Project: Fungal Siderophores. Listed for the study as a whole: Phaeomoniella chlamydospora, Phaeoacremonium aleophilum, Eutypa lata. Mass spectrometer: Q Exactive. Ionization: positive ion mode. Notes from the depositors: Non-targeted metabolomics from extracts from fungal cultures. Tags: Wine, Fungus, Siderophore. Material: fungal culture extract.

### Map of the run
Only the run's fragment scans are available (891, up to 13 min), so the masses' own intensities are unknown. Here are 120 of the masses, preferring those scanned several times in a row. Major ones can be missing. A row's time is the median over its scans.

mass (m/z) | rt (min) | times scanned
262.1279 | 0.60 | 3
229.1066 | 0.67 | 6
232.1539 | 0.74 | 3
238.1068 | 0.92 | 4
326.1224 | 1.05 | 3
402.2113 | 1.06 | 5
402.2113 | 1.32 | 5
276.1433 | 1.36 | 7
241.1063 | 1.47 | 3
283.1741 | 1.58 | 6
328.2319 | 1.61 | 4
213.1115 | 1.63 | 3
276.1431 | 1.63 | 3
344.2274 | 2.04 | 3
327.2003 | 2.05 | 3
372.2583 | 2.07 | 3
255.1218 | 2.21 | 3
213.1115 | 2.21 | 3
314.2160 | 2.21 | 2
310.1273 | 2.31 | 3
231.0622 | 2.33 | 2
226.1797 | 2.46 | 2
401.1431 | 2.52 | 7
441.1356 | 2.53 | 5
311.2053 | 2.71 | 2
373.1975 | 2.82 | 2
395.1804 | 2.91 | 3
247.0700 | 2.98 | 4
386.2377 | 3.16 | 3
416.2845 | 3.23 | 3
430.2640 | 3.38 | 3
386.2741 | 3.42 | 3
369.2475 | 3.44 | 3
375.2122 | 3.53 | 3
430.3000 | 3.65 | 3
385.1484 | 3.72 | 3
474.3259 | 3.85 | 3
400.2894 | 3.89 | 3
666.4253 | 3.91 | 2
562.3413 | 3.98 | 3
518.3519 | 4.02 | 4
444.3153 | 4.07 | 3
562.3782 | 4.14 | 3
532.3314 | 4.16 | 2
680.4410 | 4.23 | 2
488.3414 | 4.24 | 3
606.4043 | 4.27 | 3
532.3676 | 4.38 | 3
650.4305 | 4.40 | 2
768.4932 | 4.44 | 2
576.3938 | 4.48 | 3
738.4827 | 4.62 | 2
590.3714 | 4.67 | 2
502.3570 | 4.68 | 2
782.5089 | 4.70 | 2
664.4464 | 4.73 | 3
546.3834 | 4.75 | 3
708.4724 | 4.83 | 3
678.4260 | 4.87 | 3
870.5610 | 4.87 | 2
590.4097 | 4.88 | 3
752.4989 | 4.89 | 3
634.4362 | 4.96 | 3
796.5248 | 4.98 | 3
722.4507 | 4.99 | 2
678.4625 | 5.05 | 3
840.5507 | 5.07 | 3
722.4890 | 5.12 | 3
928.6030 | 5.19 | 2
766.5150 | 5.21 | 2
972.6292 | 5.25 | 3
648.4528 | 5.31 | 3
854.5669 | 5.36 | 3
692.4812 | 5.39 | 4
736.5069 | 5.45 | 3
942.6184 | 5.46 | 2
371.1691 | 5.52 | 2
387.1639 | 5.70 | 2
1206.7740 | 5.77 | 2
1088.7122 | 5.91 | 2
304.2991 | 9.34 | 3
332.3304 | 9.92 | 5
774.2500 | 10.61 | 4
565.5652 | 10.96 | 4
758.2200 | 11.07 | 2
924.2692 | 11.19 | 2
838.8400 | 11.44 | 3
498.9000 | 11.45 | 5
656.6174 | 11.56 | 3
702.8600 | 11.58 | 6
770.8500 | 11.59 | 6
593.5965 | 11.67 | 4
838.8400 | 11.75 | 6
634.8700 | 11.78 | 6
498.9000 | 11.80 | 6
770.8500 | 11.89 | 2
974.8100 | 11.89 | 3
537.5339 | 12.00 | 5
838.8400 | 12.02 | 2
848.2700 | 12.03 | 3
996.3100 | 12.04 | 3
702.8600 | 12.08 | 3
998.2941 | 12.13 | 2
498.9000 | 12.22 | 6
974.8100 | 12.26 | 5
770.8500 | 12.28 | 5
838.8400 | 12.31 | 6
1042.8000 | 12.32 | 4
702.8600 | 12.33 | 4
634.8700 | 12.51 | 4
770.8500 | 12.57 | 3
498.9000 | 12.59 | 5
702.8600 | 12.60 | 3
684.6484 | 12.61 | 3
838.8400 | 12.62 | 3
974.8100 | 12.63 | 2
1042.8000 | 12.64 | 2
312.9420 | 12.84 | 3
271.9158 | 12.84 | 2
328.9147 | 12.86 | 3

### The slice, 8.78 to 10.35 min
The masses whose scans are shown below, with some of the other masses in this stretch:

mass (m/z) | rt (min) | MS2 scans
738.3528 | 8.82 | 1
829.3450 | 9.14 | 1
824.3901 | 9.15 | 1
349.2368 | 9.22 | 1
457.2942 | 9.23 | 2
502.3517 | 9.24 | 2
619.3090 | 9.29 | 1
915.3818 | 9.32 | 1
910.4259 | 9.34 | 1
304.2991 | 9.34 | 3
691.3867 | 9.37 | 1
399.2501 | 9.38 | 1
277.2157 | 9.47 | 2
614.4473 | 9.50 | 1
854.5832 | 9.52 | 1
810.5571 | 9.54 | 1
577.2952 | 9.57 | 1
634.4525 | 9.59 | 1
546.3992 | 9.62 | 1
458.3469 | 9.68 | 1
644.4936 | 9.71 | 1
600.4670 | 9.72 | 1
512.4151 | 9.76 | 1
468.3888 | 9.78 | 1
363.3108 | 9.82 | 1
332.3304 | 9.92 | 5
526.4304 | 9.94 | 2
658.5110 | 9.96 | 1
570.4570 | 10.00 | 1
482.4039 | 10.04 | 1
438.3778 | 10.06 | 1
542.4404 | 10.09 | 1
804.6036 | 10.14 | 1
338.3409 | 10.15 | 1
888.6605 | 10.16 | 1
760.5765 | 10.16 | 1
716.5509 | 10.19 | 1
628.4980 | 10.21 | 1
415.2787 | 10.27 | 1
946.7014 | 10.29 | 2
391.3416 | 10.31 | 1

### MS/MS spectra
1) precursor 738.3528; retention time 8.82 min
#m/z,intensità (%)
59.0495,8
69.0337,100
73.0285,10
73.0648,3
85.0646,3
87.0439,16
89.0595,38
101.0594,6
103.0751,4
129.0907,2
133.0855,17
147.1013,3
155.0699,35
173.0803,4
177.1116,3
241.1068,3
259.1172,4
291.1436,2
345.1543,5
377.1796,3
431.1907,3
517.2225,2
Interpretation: Ion C33H56NO17+, likely [M+NH4]+ of C33H52O17; structure open. Another ion of the same compound would help confirm this. (p = 0.81).
Annotated peaks:
- 59.0495: C3H7O+
- 69.0337: C4H5O+
- 73.0285: C3H5O2+
- 87.0439: C4H7O2+
- 89.0595: C4H9O2+
- 101.0594: C5H9O2+
- 155.0699: C8H11O3+
- 259.1172: C12H19O6+
- 345.1543: C16H25O8+

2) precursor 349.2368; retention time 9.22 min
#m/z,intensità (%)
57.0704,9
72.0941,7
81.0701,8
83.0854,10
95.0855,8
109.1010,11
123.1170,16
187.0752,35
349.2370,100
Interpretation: Composition C21H33O4+; not identified further. (p = 0.98).
Annotated peaks:
- 57.0704: C4H9+
- 81.0701: C6H9+
- 83.0854: C6H11+
- 95.0855: C7H11+
- 109.1010: C8H13+
- 123.1170: C9H15+
- 187.0752: C12H11O2+
- 349.2370: C21H33O4+ (precursor)

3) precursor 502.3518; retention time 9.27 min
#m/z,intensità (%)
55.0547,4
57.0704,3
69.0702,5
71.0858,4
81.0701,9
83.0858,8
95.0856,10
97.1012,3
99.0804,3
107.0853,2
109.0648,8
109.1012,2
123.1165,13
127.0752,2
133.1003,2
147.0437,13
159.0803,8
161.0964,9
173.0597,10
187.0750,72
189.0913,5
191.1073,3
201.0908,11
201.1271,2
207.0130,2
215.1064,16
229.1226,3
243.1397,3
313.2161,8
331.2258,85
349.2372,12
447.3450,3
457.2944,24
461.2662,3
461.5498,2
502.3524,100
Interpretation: Ion formula probably C30H48NO5+. (p = 0.80).
Annotated peaks:
- 55.0547: C4H7+
- 69.0702: C5H9+
- 71.0858: C5H11+
- 81.0701: C6H9+
- 83.0858: C6H11+
- 95.0856: C7H11+
- 109.0648: C7H9O+
- 123.1165: C9H15+
- 147.0437: C9H7O2+
- 159.0803: C11H11O+
- 161.0964: C11H13O+
- 173.0597: C11H9O2+
- 187.0750: C12H11O2+
- 189.0913: C12H13O2+
- 201.0908: C13H13O2+
- 215.1064: C14H15O2+
- 313.2161: C21H29O2+
- 331.2258: C21H31O3+
- 349.2372: C21H33O4+
- 457.2944: C28H41O5+ loss of C2H7N
- 502.3524: C30H48NO5+ (precursor)

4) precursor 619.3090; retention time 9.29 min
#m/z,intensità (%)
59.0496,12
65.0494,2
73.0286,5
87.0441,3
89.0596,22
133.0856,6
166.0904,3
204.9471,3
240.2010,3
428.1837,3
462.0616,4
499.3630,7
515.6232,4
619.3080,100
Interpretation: Small ions: 89.0596 C4H9O2+, 87.0441 C4H7O2+, 73.0286 C3H5O2+.

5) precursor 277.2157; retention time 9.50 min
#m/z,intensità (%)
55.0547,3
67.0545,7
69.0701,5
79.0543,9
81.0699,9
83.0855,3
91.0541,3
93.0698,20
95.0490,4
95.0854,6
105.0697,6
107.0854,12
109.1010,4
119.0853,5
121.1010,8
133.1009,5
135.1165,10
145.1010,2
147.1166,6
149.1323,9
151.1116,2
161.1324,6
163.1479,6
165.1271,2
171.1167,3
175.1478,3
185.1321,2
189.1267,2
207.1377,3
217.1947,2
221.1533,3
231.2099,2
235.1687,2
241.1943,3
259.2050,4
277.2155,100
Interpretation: Composition C18H29O2+; not identified further. (p = 1.00).
Annotated peaks:
- 55.0547: C4H7+
- 67.0545: C5H7+
- 69.0701: C5H9+
- 79.0543: C6H7+
- 81.0699: C6H9+
- 83.0855: C6H11+
- 91.0541: C7H7+
- 93.0698: C7H9+
- 95.0490: C6H7O+
- 95.0854: C7H11+
- 105.0697: C8H9+
- 107.0854: C8H11+
- 109.1010: C8H13+
- 119.0853: C9H11+
- 121.1010: C9H13+
- 135.1165: C10H15+
- 145.1010: C11H13+
- 147.1166: C11H15+
- 149.1323: C11H17+
- 151.1116: C10H15O+
- 161.1324: C12H17+
- 163.1479: C12H19+
- 165.1271: C11H17O+
- 175.1478: C13H19+
- 189.1267: C13H17O+ loss of C5H12O
- 207.1377: C13H19O2+ loss of C5H10
- 217.1947: C16H25+ loss of C2H4O2
- 221.1533: C14H21O2+ loss of C4H8
- 231.2099: C17H27+ loss of CH2O2
- 235.1687: C15H23O2+ loss of C3H6
- 241.1943: C18H25+ loss of 2 H2O
- 259.2050: C18H27O+ loss of H2O
- 277.2155: C18H29O2+ (precursor)

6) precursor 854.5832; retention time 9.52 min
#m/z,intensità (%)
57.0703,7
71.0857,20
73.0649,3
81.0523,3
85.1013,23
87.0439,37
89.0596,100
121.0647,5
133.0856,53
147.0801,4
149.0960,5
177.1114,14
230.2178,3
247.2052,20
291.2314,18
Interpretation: Tentatively CCCCCCCCCc1ccc(OCCOCCOCCOCCOCCOCCOCCOCCOCCOCCOCCOCCOCCOCCO)cc1 or a related isomer (C43H80O15, [M+NH4]+). (p = 0.52).
Annotated peaks:
- 57.0703: C4H9+
- 71.0857: C5H11+
- 85.1013: C6H13+
- 87.0439: C4H7O2+
- 89.0596: C4H9O2+
- 121.0647: C8H9O+
- 147.0801: C10H11O+
- 149.0960: C10H13O+
- 247.2052: C17H27O+
- 291.2314: C19H31O2+
Structure candidates for C43H80O15 [M+NH4]+, most likely first:
- CCCCCCCCCc1ccc(OCCOCCOCCOCCOCCOCCOCCOCCOCCOCCOCCOCCOCCOCCO)cc1, p=0.33
- CCC(C)CCC(CC)c1ccc(OCCOCCOCCOCCOCCOCCOCCOCCOCCOCCOCCOCCOCCOCCO)cc1, p=0.06
- CCCCCCC(C)(C)c1ccc(OCCOCCOCCOCCOCCOCCOCCOCCOCCOCCOCCOCCOCCOCCO)cc1, p=0.04
- none of these, p=0.57

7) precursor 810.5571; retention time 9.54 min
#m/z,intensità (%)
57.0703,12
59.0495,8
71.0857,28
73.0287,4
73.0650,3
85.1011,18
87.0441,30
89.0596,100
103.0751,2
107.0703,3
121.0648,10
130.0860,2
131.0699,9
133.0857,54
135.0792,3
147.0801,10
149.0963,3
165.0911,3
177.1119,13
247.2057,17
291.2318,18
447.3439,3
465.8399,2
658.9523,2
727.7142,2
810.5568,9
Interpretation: Ion C41H80NO14+, likely [M+NH4]+ of C41H76O14; structure open. (p = 0.93). Likely class: Phenol ethers.
Annotated peaks:
- 57.0703: C4H9+
- 59.0495: C3H7O+
- 71.0857: C5H11+
- 73.0287: C3H5O2+
- 85.1011: C6H13+
- 87.0441: C4H7O2+
- 89.0596: C4H9O2+
- 121.0648: C8H9O+
- 131.0699: C6H11O3+
- 147.0801: C10H11O+
- 247.2057: C17H27O+
- 291.2318: C19H31O2+
- 810.5568: C41H80NO14+ (precursor)
Structure candidates for C41H76O14 [M+NH4]+, most likely first:
- CCCCCCCCCc1ccc(OCCOCCOCCOCCOCCOCCOCCOCCOCCOCCOCCOCCOCCO)cc1, p=0.46
- CCCCCCC(C)(C)c1ccc(OCCOCCOCCOCCOCCOCCOCCOCCOCCOCCOCCOCCOCCO)cc1, p=0.07
- CCC(C)CCC(CC)c1ccc(OCCOCCOCCOCCOCCOCCOCCOCCOCCOCCOCCOCCOCCO)cc1, p=0.05
- CCCCCC(C)(CC)c1ccc(OCCOCCOCCOCCOCCOCCOCCOCCOCCOCCOCCOCCOCCO)cc1, p=0.04
- none of these, p=0.38

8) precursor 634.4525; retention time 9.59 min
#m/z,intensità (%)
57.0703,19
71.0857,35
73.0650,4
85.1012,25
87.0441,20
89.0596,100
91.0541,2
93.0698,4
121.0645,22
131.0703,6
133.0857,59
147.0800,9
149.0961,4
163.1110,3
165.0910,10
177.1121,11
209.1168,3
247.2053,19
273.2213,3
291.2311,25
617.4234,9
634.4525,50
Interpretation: Level 2: Nonoxynol-9 | C33H60O10 | [M+NH4]+ | CCCCCCCCCc1ccc(OCCOCCOCCOCCOCCOCCOCCOCCOCCO)cc1.
Annotated peaks:
- 57.0703: C4H9+
- 71.0857: C5H11+
- 85.1012: C6H13+
- 87.0441: C4H7O2+
- 89.0596: C4H9O2+
- 91.0541: C7H7+ benzyl/tropylium
- 93.0698: C7H9+
- 121.0645: C8H9O+
- 131.0703: C6H11O3+
- 147.0800: C10H11O+
- 149.0961: C10H13O+
- 163.1110: C11H15O+
- 165.0910: C10H13O2+
- 209.1168: C12H17O3+
- 247.2053: C17H27O+
- 273.2213: C19H29O+
- 291.2311: C19H31O2+
- 617.4234: C33H61O10+ loss of NH3
- 634.4525: C33H64NO10+ (precursor)

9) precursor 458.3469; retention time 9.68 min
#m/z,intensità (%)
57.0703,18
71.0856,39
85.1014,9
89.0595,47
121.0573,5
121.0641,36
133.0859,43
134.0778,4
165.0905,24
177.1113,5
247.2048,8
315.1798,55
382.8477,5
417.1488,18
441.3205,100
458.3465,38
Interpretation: Tentatively CCCCCCC(C)(C)c1ccc(OCCOCCOCCOCCOCCO)cc1 or a related isomer (C25H44O6, [M+NH4]+). (p = 0.52). Likely class: Benzene and substituted derivatives.
Annotated peaks:
- 57.0703: C4H9+
- 71.0856: C5H11+
- 85.1014: C6H13+
- 121.0641: C8H9O+
- 165.0905: C10H13O2+
- 247.2048: C17H27O+
- 315.1798: C16H27O6+
- 441.3205: C25H45O6+ loss of NH3
- 458.3465: C25H48NO6+ (precursor)
Structure candidates for C25H44O6 [M+NH4]+, most likely first:
- CCCCCCC(C)(C)c1ccc(OCCOCCOCCOCCOCCO)cc1, p=0.40
- CCCCCCCCCc1ccc(OCCOCCOCCOCCOCCO)cc1, p=0.12
- CCC(C)CCC(CC)c1ccc(OCCOCCOCCOCCOCCO)cc1, p=0.03
- none of these, p=0.45

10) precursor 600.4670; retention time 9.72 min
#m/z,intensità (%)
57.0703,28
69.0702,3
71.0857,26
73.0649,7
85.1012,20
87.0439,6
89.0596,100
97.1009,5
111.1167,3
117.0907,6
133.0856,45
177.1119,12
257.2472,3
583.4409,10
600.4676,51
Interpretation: [M+NH4]+, C30H62O10, O(CCOCCOCCOCCO)CCOCCOCCOCCOCCOCCCCCCCCCCCC, Polidocanol [level 2] Chain, branch and double-bond positions are not determined.
Annotated peaks:
- 57.0703: C4H9+
- 71.0857: C5H11+
- 73.0649: C4H9O+
- 85.1012: C6H13+
- 89.0596: C4H9O2+
- 117.0907: C6H13O2+
- 257.2472: C16H33O2+
- 583.4409: C30H63O10+ loss of NH3
- 600.4676: C30H66NO10+ (precursor)

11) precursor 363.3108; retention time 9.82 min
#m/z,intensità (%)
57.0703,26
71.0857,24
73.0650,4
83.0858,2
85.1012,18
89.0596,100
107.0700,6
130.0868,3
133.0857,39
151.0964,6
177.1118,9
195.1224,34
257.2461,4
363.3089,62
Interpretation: 3,6,9,12-Tetraoxatetracosan-1-ol, C20H42O5, [M+H]+, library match (level 2). SMILES CCCCCCCCCCCCOCCOCCOCCOCCO The spectrum does not place double bonds or branches.
Annotated peaks:
- 57.0703: C4H9+
- 71.0857: C5H11+
- 73.0650: C4H9O+
- 83.0858: C6H11+
- 85.1012: C6H13+
- 107.0700: C4H11O3+
- 151.0964: C6H15O4+
- 195.1224: C8H19O5+
- 363.3089: C20H43O5+ (precursor)

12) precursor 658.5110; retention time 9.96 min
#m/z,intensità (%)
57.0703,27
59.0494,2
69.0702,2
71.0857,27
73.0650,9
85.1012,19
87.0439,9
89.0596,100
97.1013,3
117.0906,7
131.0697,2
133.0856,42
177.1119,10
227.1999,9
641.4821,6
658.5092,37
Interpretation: Tentatively C13-Alcohol-10-ethoxylate, CCCCCCCCCCCCCOCCOCCOCCOCCOCCOCCOCCOCCOCCOCCO or a related isomer (C33H68O11, [M+NH4]+). (p = 0.52). Likely class: Organooxygen compounds.
Annotated peaks:
- 57.0703: C4H9+
- 71.0857: C5H11+
- 73.0650: C4H9O+
- 85.1012: C6H13+
- 87.0439: C4H7O2+
- 89.0596: C4H9O2+
- 117.0906: C6H13O2+
- 227.1999: C14H27O2+
- 641.4821: C33H69O11+ loss of NH3
- 658.5092: C33H72NO11+ (precursor)
Structure candidates for C33H68O11 [M+NH4]+, most likely first:
- C13-Alcohol-10-ethoxylate, CCCCCCCCCCCCCOCCOCCOCCOCCOCCOCCOCCOCCOCCOCCO, p=0.38
- CC(C)CCCCCCCCCCOCCOCCOCCOCCOCCOCCOCCOCCOCCOCCO, p=0.04
- none of these, p=0.58

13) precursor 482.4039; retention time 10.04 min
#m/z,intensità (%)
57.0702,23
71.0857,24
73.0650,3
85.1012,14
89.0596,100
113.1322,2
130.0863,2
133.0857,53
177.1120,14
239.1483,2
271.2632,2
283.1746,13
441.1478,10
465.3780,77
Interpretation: Ion formula probably C25H56NO7+. The call may need more than this one scan. (p = 0.71).
Annotated peaks:
- 57.0702: C4H9+
- 71.0857: C5H11+
- 85.1012: C6H13+
- 283.1746: C12H27O7+
- 465.3780: C25H53O7+ loss of NH3
Structure candidates for C25H52O7 [M+NH4]+, most likely first:
- CCCCCCCCCCCCCOCCOCCOCCOCCOCCOCCO, p=0.24
- none of these, p=0.76

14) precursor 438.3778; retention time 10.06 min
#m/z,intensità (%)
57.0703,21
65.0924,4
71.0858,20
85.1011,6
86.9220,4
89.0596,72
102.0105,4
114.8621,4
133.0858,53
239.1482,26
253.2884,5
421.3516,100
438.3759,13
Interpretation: Ion C23H52NO6+, likely [M+NH4]+ of C23H48O6; structure open. (p = 0.96).
Annotated peaks:
- 57.0703: C4H9+
- 71.0858: C5H11+
- 85.1011: C6H13+
- 239.1482: C10H23O6+
- 421.3516: C23H49O6+ loss of NH3
- 438.3759: C23H52NO6+ (precursor)

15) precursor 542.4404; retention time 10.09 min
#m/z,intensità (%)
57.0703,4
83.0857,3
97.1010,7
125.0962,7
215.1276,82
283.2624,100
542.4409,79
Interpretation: Ion formula probably C31H60NO6+. (p = 0.67).
Annotated peaks:
- 97.1010: C7H13+
- 125.0962: C8H13O+
- 215.1276: C11H19O4+
- 283.2624: C18H35O2+
- 542.4409: C31H60NO6+ (precursor)

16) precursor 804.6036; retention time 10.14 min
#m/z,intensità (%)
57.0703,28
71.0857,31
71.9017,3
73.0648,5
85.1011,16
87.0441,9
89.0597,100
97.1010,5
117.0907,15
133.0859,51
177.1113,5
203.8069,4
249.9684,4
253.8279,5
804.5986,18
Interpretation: Tentatively CCCCCCCCCCCCCCOCCOCCOCCOCCOCCOCCOCCOCCOCCOCCOCCOCCOCCO or a related isomer (C40H82O14, [M+NH4]+). (p = 0.51). Likely class: Organooxygen compounds.
Annotated peaks:
- 57.0703: C4H9+
- 71.0857: C5H11+
- 73.0648: C4H9O+
- 85.1011: C6H13+
- 87.0441: C4H7O2+
- 89.0597: C4H9O2+
- 97.1010: C7H13+
- 117.0907: C6H13O2+
- 804.5986: C40H86NO14+ (precursor)

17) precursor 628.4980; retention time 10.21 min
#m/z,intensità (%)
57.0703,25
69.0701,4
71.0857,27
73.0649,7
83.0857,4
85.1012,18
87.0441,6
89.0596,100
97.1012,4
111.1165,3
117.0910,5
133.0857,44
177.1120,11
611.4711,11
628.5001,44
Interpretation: Level 3: related to the [M+NH4]+ ion of Polidocanol, CCCCCCCCCCCCOCCOCCOCCOCCOCCOCCOCCOCCOCCO, with +C2H4 (+28.0313 Da). So [M+NH4]+ of C32H66O10. Likely change: C2H4 more (chain two carbons longer, or two methyls).
Annotated peaks:
- 57.0703: C4H9+
- 69.0701: C5H9+
- 71.0857: C5H11+
- 73.0649: C4H9O+
- 83.0857: C6H11+
- 85.1012: C6H13+
- 87.0441: C4H7O2+
- 89.0596: C4H9O2+
- 97.1012: C7H13+
- 111.1165: C8H15+
- 117.0910: C6H13O2+
- 611.4711: C32H67O10+ loss of NH3
- 628.5001: C32H70NO10+ (precursor)

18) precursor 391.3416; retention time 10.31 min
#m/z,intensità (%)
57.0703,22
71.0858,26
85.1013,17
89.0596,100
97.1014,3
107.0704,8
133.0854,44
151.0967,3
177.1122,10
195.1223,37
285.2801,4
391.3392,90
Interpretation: Tentatively 2-[2-[2-(2-tetradecoxyethoxy)ethoxy]ethoxy]ethanol, CCCCCCCCCCCCCCOCCOCCOCCOCCO or a related isomer (C22H46O5, [M+H]+). (p = 0.65). Likely class: Organooxygen compounds.
Annotated peaks:
- 57.0703: C4H9+
- 71.0858: C5H11+
- 85.1013: C6H13+
- 107.0704: C4H11O3+
- 195.1223: C8H19O5+
- 391.3392: C22H47O5+ (precursor)

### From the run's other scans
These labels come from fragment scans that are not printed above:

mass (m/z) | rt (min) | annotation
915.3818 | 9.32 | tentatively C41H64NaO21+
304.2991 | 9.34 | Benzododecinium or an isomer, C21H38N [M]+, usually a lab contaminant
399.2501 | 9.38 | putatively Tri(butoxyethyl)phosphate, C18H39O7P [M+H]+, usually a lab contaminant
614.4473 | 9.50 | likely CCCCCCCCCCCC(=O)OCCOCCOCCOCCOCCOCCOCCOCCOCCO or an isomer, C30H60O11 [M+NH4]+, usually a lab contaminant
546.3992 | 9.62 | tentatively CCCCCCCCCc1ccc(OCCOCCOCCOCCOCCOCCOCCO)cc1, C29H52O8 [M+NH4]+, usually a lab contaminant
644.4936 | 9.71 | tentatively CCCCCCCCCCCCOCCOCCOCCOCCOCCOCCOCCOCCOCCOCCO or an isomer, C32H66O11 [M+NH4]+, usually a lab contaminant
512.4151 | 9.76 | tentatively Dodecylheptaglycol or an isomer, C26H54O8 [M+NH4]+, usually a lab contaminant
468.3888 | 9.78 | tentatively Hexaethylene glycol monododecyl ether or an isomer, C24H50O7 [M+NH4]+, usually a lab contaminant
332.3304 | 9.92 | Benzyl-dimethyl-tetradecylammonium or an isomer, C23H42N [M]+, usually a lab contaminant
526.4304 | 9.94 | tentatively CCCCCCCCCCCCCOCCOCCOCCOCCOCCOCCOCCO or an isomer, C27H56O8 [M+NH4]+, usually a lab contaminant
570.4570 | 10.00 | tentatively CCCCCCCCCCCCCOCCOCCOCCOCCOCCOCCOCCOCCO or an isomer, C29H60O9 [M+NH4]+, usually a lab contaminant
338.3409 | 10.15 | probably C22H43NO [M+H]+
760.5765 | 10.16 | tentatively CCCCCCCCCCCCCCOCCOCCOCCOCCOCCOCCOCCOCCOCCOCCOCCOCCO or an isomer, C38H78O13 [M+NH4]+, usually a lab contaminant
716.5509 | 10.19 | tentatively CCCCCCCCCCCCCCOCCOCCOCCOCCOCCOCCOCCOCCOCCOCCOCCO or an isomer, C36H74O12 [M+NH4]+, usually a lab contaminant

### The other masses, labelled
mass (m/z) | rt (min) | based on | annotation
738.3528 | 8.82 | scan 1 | probably C33H52O17 [M+NH4]+
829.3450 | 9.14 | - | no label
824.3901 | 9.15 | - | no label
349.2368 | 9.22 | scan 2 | C21H33O4+
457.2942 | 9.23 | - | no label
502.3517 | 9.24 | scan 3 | tentatively C30H48NO5+
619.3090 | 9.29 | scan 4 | no label
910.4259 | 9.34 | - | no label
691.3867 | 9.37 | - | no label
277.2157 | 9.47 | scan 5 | C18H29O2+
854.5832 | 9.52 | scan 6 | tentatively CCCCCCCCCc1ccc(OCCOCCOCCOCCOCCOCCOCCOCCOCCOCCOCCOCCOCCOCCO)cc1 or an isomer, C43H80O15 [M+NH4]+, usually a lab contaminant
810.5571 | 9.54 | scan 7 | probably C41H76O14 [M+NH4]+, in a PEG-type series, so probably a contaminant
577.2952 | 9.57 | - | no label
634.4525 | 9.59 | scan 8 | putatively Nonoxynol-9, C33H60O10 [M+NH4]+, usually a lab contaminant
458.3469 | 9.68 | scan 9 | tentatively CCCCCCC(C)(C)c1ccc(OCCOCCOCCOCCOCCO)cc1 or an isomer, C25H44O6 [M+NH4]+, usually a lab contaminant
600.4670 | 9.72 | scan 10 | putatively Polidocanol or an isomer, C30H62O10 [M+NH4]+, usually a lab contaminant
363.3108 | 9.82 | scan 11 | putatively 3,6,9,12-Tetraoxatetracosan-1-ol or an isomer, C20H42O5 [M+H]+, usually a lab contaminant
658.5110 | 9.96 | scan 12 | tentatively C13-Alcohol-10-ethoxylate or an isomer, C33H68O11 [M+NH4]+, usually a lab contaminant
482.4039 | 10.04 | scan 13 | tentatively C25H56NO7+
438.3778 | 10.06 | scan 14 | probably C23H48O6 [M+NH4]+
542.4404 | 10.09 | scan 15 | tentatively C31H60NO6+
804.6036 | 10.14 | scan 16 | tentatively CCCCCCCCCCCCCCOCCOCCOCCOCCOCCOCCOCCOCCOCCOCCOCCOCCOCCO or an isomer, C40H82O14 [M+NH4]+, usually a lab contaminant
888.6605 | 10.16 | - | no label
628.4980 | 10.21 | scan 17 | probably C32H66O10 [M+NH4]+
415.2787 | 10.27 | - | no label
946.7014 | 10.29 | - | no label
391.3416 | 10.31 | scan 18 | tentatively 2-[2-[2-(2-tetradecoxyethoxy)ethoxy]ethoxy]ethanol or an isomer, C22H46O5 [M+H]+, usually a lab contaminant